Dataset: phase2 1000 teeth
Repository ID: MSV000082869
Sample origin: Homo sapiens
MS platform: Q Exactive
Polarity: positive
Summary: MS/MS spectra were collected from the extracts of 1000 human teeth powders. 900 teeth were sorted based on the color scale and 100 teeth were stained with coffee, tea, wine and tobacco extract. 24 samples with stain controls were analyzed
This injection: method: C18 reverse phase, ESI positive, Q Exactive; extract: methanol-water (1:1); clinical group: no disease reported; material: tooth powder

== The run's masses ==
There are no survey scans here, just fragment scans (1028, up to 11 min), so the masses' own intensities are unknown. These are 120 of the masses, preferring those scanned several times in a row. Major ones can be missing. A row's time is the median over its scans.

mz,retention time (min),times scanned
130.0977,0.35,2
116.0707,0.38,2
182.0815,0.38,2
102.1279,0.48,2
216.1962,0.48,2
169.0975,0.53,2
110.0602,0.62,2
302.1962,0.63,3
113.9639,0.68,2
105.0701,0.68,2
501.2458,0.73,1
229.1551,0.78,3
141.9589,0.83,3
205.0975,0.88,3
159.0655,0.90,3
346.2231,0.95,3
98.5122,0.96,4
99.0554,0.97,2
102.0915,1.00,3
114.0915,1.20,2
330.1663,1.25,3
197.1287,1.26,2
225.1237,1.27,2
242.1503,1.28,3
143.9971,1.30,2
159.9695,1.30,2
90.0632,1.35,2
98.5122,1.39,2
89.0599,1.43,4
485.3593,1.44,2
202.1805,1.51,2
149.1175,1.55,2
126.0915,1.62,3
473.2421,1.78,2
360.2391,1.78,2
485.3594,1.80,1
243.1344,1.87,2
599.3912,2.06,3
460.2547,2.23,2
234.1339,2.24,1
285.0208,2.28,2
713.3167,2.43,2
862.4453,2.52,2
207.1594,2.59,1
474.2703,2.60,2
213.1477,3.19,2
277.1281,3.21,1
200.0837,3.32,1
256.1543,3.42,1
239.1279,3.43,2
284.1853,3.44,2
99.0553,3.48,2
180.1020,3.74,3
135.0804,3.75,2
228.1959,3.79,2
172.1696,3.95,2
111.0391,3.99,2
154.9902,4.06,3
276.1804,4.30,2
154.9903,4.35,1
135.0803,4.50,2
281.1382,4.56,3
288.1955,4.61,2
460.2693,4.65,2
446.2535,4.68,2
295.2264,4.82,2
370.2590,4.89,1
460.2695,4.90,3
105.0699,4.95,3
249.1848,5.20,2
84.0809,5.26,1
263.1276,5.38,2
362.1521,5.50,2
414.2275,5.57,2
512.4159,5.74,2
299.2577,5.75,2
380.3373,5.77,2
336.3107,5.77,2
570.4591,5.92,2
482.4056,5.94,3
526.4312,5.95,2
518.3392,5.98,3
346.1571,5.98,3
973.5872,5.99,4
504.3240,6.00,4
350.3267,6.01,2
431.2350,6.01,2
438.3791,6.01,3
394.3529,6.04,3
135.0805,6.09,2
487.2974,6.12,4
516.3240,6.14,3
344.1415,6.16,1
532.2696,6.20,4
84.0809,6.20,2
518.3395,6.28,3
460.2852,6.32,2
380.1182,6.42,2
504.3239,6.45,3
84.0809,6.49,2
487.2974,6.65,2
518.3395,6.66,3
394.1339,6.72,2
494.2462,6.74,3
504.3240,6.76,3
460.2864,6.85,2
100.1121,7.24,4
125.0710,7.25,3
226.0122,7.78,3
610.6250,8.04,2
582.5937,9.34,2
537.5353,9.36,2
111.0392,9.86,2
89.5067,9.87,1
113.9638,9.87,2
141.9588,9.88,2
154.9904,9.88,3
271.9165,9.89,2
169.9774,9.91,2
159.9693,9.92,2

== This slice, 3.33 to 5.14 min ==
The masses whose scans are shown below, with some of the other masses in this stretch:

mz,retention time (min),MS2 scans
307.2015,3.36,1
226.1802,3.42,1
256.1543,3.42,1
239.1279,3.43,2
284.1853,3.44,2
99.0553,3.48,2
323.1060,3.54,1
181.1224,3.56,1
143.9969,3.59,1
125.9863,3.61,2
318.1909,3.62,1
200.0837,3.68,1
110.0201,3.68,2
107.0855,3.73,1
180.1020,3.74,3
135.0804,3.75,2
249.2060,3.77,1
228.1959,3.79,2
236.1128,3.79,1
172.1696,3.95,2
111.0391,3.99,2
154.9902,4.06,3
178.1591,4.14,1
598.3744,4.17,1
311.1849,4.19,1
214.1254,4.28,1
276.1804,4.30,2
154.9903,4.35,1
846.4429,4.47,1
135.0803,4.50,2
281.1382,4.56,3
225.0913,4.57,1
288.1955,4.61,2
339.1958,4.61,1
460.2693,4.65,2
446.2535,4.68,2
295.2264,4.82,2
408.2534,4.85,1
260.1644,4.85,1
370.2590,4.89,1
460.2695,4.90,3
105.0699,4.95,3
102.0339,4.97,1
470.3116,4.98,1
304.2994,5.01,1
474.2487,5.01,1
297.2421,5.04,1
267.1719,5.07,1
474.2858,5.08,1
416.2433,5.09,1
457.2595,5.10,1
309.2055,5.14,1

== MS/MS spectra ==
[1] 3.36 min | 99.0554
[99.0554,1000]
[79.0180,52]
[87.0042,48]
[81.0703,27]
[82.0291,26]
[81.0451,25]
Composition C4H7N2O+; not identified further. This scan alone may not settle the call.

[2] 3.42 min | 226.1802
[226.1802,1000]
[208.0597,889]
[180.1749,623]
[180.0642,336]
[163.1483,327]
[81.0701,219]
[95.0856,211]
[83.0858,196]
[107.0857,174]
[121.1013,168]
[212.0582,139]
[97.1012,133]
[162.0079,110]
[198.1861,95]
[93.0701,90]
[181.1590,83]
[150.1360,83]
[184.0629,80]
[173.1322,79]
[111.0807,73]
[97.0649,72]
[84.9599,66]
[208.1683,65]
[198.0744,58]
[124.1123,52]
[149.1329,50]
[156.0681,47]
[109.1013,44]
Best ion formula, uncertain: C13H24NO2+. Confidence 0.77.
Peak formulas, by exact mass:
m/z 81.0701 C6H9+
m/z 83.0858 C6H11+
m/z 93.0701 C7H9+
m/z 95.0856 C7H11+
m/z 97.0649 C6H9O+
m/z 97.1012 C7H13+
m/z 107.0857 C8H11+
m/z 109.1013 C8H13+
m/z 111.0807 C7H11O+
m/z 121.1013 C9H13+
m/z 124.1123 C8H14N+
m/z 149.1329 C11H17+ loss of C2H7NO2
m/z 163.1483 C12H19+ loss of CH5NO2
m/z 173.1322 C13H17+ loss of 2 H2O + NH3
m/z 180.1749 C12H22N+ loss of CH2O2
m/z 181.1590 C12H21O+ loss of CH3NO
m/z 198.1861 C12H24NO+ loss of CO
m/z 226.1802 C13H24NO2+ precursor

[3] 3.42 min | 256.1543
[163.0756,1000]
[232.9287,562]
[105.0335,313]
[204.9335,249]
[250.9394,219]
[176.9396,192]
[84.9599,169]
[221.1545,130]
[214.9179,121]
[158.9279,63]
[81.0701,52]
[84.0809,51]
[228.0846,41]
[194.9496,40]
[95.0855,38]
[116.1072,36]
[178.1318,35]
C13H22NO4+; most likely C13H18O4 as [M+NH4]+. No structure assigned.

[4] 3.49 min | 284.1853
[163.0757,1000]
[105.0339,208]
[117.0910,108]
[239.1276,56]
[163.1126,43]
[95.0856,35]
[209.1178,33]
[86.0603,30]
Best ion formula, uncertain: C15H26NO4+. Some main peaks are unassigned, so the spectrum may be mixed.

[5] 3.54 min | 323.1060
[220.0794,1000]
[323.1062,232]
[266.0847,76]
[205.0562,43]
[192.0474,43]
C15H19N2O4S+; most likely C15H18N2O4S as [M+H]+. No structure assigned. Confidence 0.78. Likely class: Carboxylic acids and derivatives.
Peak formulas, by exact mass:
m/z 192.0474 C10H10NOS+
m/z 220.0794 C12H14NOS+
m/z 266.0847 C13H16NO3S+ loss of C2H3NO
m/z 323.1062 C15H19N2O4S+ precursor

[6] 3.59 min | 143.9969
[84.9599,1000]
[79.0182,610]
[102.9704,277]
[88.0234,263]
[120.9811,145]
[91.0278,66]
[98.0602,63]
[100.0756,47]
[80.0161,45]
Likely calcium adduct ion: CaC3H6NO3+. Confidence 0.58.

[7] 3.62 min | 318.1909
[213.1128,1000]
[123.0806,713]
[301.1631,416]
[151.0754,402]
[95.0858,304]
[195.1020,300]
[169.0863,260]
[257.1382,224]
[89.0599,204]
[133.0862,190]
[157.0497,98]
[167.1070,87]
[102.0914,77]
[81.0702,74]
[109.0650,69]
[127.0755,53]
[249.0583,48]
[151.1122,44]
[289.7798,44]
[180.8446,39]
C15H28NO6+; most likely C15H24O6 as [M+NH4]+. No structure assigned. Confidence 0.86.
Peak formulas, by exact mass:
m/z 81.0702 C6H9+
m/z 89.0599 C4H9O2+
m/z 95.0858 C7H11+
m/z 109.0650 C7H9O+
m/z 123.0806 C8H11O+
m/z 127.0755 C7H11O2+
m/z 133.0862 C6H13O3+
m/z 151.0754 C9H11O2+
m/z 151.1122 C10H15O+
m/z 157.0497 C7H9O4+
m/z 167.1070 C10H15O2+
m/z 169.0863 C9H13O3+
m/z 213.1128 C11H17O4+
m/z 257.1382 C13H21O5+ loss of C2H7NO

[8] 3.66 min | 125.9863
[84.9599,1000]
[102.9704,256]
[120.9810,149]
Likely calcium adduct ion: CaC3H4NO2+. Confidence 0.65.

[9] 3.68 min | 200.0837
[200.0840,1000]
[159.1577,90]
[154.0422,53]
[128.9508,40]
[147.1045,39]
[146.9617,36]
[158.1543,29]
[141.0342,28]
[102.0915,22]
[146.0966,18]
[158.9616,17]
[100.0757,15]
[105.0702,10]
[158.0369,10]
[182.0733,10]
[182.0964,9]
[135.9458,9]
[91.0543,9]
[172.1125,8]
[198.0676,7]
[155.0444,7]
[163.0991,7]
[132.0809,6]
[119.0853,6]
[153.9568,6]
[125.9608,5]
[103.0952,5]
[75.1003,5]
Best ion formula, uncertain: C10H15ClNO+. This scan alone may not settle the call.

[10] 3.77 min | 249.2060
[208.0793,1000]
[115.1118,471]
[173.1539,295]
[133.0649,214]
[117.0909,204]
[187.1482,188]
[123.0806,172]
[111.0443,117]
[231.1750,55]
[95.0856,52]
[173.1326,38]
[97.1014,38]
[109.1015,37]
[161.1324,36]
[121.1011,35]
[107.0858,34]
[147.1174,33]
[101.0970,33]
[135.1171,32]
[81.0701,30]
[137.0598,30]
C13H29O4+; most likely C13H28O4 as [M+H]+. No structure assigned.

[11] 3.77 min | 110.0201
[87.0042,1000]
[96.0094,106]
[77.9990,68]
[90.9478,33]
Reads as inorganic or metal-containing ion. Confidence 0.92.

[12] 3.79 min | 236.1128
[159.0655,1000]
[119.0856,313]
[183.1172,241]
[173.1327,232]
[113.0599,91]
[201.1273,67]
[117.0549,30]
Composition C9H18NO6+; not identified further. Confidence 0.94.
Candidates for C9H14O6 [M+NH4]+, with the chance of each:
39% triacetin, CC(=O)OCC(COC(C)=O)OC(C)=O
61% something else
Peak formulas, by exact mass:
m/z 113.0599 C6H9O2+
m/z 159.0655 C7H11O4+ loss of C2H7NO2

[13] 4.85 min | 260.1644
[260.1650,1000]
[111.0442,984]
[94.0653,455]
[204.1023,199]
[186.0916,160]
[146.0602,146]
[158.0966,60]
C16H22NO2+; most likely C16H21NO2 as [M+H]+. No structure assigned. Confidence 0.88. Likely class: Benzene and substituted derivatives.
Peak formulas, by exact mass:
m/z 94.0653 C6H8N+
m/z 111.0442 C6H7O2+
m/z 146.0602 C9H8NO+
m/z 158.0966 C11H12N+
m/z 186.0916 C12H12NO+ loss of C4H10O
m/z 204.1023 C12H14NO2+ loss of C4H8
m/z 260.1650 C16H22NO2+ precursor

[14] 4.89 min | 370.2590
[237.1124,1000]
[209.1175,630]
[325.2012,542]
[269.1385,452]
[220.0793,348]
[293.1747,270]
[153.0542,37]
Composition C20H36NO5+; not identified further. This scan alone may not settle the call. Confidence 0.94.
Candidates for C20H32O5 [M+NH4]+, with the chance of each:
14% PGI2, CCCCCC(O)C=CC1C(O)CC2OC(=CCCCC(=O)O)CC21
9% Prostaglandin E2, CCCCCC(O)C=CC1C(O)CC(=O)C1CC=CCCCC(=O)O
3% CC(C)(C)OC(=O)OC12CC3CC(C1)CC(C(=O)OC(C)(C)C)(C3)C2
74% something else
Peak formulas, by exact mass:
m/z 209.1175 C12H17O3+
m/z 269.1385 C14H21O5+
m/z 293.1747 C17H25O4+
m/z 325.2012 C18H29O5+ loss of C2H7N

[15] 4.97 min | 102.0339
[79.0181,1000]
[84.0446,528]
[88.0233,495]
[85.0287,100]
Unassigned.

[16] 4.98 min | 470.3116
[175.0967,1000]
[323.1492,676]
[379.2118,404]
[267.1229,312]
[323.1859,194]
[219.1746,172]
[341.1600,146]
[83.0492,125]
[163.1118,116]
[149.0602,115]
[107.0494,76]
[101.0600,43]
C25H44NO7+; most likely C25H40O7 as [M+NH4]+. No structure assigned. Confidence 0.84.
Candidates for C25H40O7 [M+NH4]+, with the chance of each:
20% CCC(=O)OCC(CO)(CO)COC(=O)CCc1cc(C(C)(C)C)c(O)c(C(C)(C)C)c1 (in silico)
80% something else
Peak formulas, by exact mass:
m/z 83.0492 C5H7O+
m/z 101.0600 C5H9O2+
m/z 107.0494 C7H7O+
m/z 149.0602 C9H9O2+
m/z 163.1118 C11H15O+
m/z 175.0967 C8H15O4+
m/z 219.1746 C15H23O+
m/z 267.1229 C14H19O5+
m/z 323.1859 C18H27O5+
m/z 341.1600 C17H25O7+

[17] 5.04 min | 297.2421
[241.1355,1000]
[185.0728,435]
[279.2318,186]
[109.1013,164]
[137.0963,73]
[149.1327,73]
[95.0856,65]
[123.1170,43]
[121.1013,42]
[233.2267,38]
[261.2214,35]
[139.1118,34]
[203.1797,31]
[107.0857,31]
C18H33O3+; most likely C18H32O3 as [M+H]+. No structure assigned. Some main peaks are unassigned, so the spectrum may be mixed.

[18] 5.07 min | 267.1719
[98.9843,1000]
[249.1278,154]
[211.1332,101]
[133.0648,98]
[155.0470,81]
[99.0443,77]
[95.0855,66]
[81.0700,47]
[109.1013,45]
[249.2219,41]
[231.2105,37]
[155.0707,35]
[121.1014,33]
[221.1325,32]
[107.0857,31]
[M+H]+ of C12H27O4P; a weak lead is Tributyl phosphate, CCCCOP(=O)(OCCCC)OCCCC or something close to it. Confidence 0.51. Likely class: Organic phosphoric acids and derivatives.
Candidates for C12H27O4P [M+H]+, with the chance of each:
45% Tributyl phosphate, CCCCOP(=O)(OCCCC)OCCCC
5% Triisobutyl phosphate, CC(C)COP(=O)(OCC(C)C)OCC(C)C
50% something else
Peak formulas, by exact mass:
m/z 81.0700 C6H9+
m/z 95.0855 C7H11+
m/z 98.9843 H4O4P+
m/z 109.1013 C8H13+
m/z 155.0470 C4H12O4P+

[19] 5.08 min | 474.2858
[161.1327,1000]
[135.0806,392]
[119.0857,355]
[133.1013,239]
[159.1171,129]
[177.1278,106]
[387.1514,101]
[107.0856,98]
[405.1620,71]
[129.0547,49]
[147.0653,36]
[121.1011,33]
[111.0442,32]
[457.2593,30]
C27H40NO6+; most likely C27H36O6 as [M+NH4]+. No structure assigned. Confidence 0.82.
Peak formulas, by exact mass:
m/z 107.0856 C8H11+
m/z 119.0857 C9H11+
m/z 129.0547 C6H9O3+
m/z 133.1013 C10H13+
m/z 135.0806 C9H11O+
m/z 159.1171 C12H15+
m/z 161.1327 C12H17+
m/z 177.1278 C12H17O+

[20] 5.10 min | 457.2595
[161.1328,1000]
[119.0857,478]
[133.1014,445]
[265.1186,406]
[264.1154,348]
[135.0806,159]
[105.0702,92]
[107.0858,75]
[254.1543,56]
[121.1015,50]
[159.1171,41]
Elutes with scan 19, and the two masses fit one molecule, C27H36O6, as [M+NH4]+ there and [M+H]+ here. That would make the ion C27H37O6+.
Peak formulas, by exact mass:
m/z 105.0702 C8H9+
m/z 107.0858 C8H11+
m/z 119.0857 C9H11+
m/z 121.1015 C9H13+
m/z 133.1014 C10H13+
m/z 135.0806 C9H11O+
m/z 159.1171 C12H15+
m/z 161.1328 C12H17+
m/z 264.1154 C18H16O2+•

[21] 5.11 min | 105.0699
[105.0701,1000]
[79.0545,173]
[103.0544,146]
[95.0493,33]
Composition C8H9+; not identified further.

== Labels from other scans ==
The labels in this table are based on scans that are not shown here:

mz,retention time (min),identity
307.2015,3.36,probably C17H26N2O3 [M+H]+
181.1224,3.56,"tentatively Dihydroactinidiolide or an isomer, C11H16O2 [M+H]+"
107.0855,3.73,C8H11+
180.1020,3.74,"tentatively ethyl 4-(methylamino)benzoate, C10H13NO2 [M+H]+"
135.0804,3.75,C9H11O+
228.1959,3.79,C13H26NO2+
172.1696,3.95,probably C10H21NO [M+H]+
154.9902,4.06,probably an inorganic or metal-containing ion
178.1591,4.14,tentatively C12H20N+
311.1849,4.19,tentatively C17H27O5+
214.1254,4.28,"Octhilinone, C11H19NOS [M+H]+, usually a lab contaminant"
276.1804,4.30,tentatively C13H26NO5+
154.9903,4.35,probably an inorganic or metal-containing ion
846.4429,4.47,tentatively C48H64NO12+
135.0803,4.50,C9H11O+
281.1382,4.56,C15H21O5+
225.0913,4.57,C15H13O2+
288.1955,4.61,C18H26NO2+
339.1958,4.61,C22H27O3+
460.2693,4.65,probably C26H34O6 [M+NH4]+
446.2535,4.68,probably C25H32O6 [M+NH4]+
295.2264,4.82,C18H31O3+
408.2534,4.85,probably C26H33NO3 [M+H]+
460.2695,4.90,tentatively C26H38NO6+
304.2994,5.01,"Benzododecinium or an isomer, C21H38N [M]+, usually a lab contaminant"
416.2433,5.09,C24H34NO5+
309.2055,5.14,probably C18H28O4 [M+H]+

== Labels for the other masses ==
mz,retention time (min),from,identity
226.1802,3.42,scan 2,tentatively C13H24NO2+
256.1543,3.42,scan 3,probably C13H18O4 [M+NH4]+
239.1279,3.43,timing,probably [M+H]+ of the molecule that gives 256.1543 (C13H18O4)
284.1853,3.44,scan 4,tentatively C15H26NO4+ (the spectrum may be mixed)
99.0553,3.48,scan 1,probably C4H7N2O+
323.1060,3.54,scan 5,probably C15H18N2O4S [M+H]+
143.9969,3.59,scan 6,probably a calcium adduct ion
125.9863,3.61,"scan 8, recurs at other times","probably a calcium adduct ion (perhaps background, or a peak's tail)"
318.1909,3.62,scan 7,probably C15H24O6 [M+NH4]+
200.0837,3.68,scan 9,tentatively C10H15ClNO+
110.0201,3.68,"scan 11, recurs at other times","probably an inorganic or metal-containing ion (perhaps background, or a peak's tail)"
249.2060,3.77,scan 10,probably C13H28O4 [M+H]+
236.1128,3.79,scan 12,C9H18NO6+
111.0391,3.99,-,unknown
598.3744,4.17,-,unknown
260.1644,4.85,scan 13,probably C16H21NO2 [M+H]+
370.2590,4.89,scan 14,probably C20H36NO5+
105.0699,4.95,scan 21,probably C8H9+
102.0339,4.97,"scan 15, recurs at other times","unknown (perhaps background, or a peak's tail)"
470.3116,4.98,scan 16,probably C25H40O7 [M+NH4]+
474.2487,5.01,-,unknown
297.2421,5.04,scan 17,probably C18H32O3 [M+H]+ (the spectrum may be mixed)
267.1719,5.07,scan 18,"tentatively Tributyl phosphate or an isomer, C12H27O4P [M+H]+, usually a lab contaminant"
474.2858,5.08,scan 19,probably C27H36O6 [M+NH4]+
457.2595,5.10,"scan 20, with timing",probably [M+H]+ of the molecule that gives 474.2858 (C27H36O6)

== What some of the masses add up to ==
- At 3.42 min, 2 masses probably come from one molecule, C13H18O4: 256.1543 [M+NH4]+ and 239.1279 [M+H]+.
- At 5.08 min, 2 masses probably come from one molecule, C27H36O6: 474.2858 [M+NH4]+ and 457.2595 [M+H]+.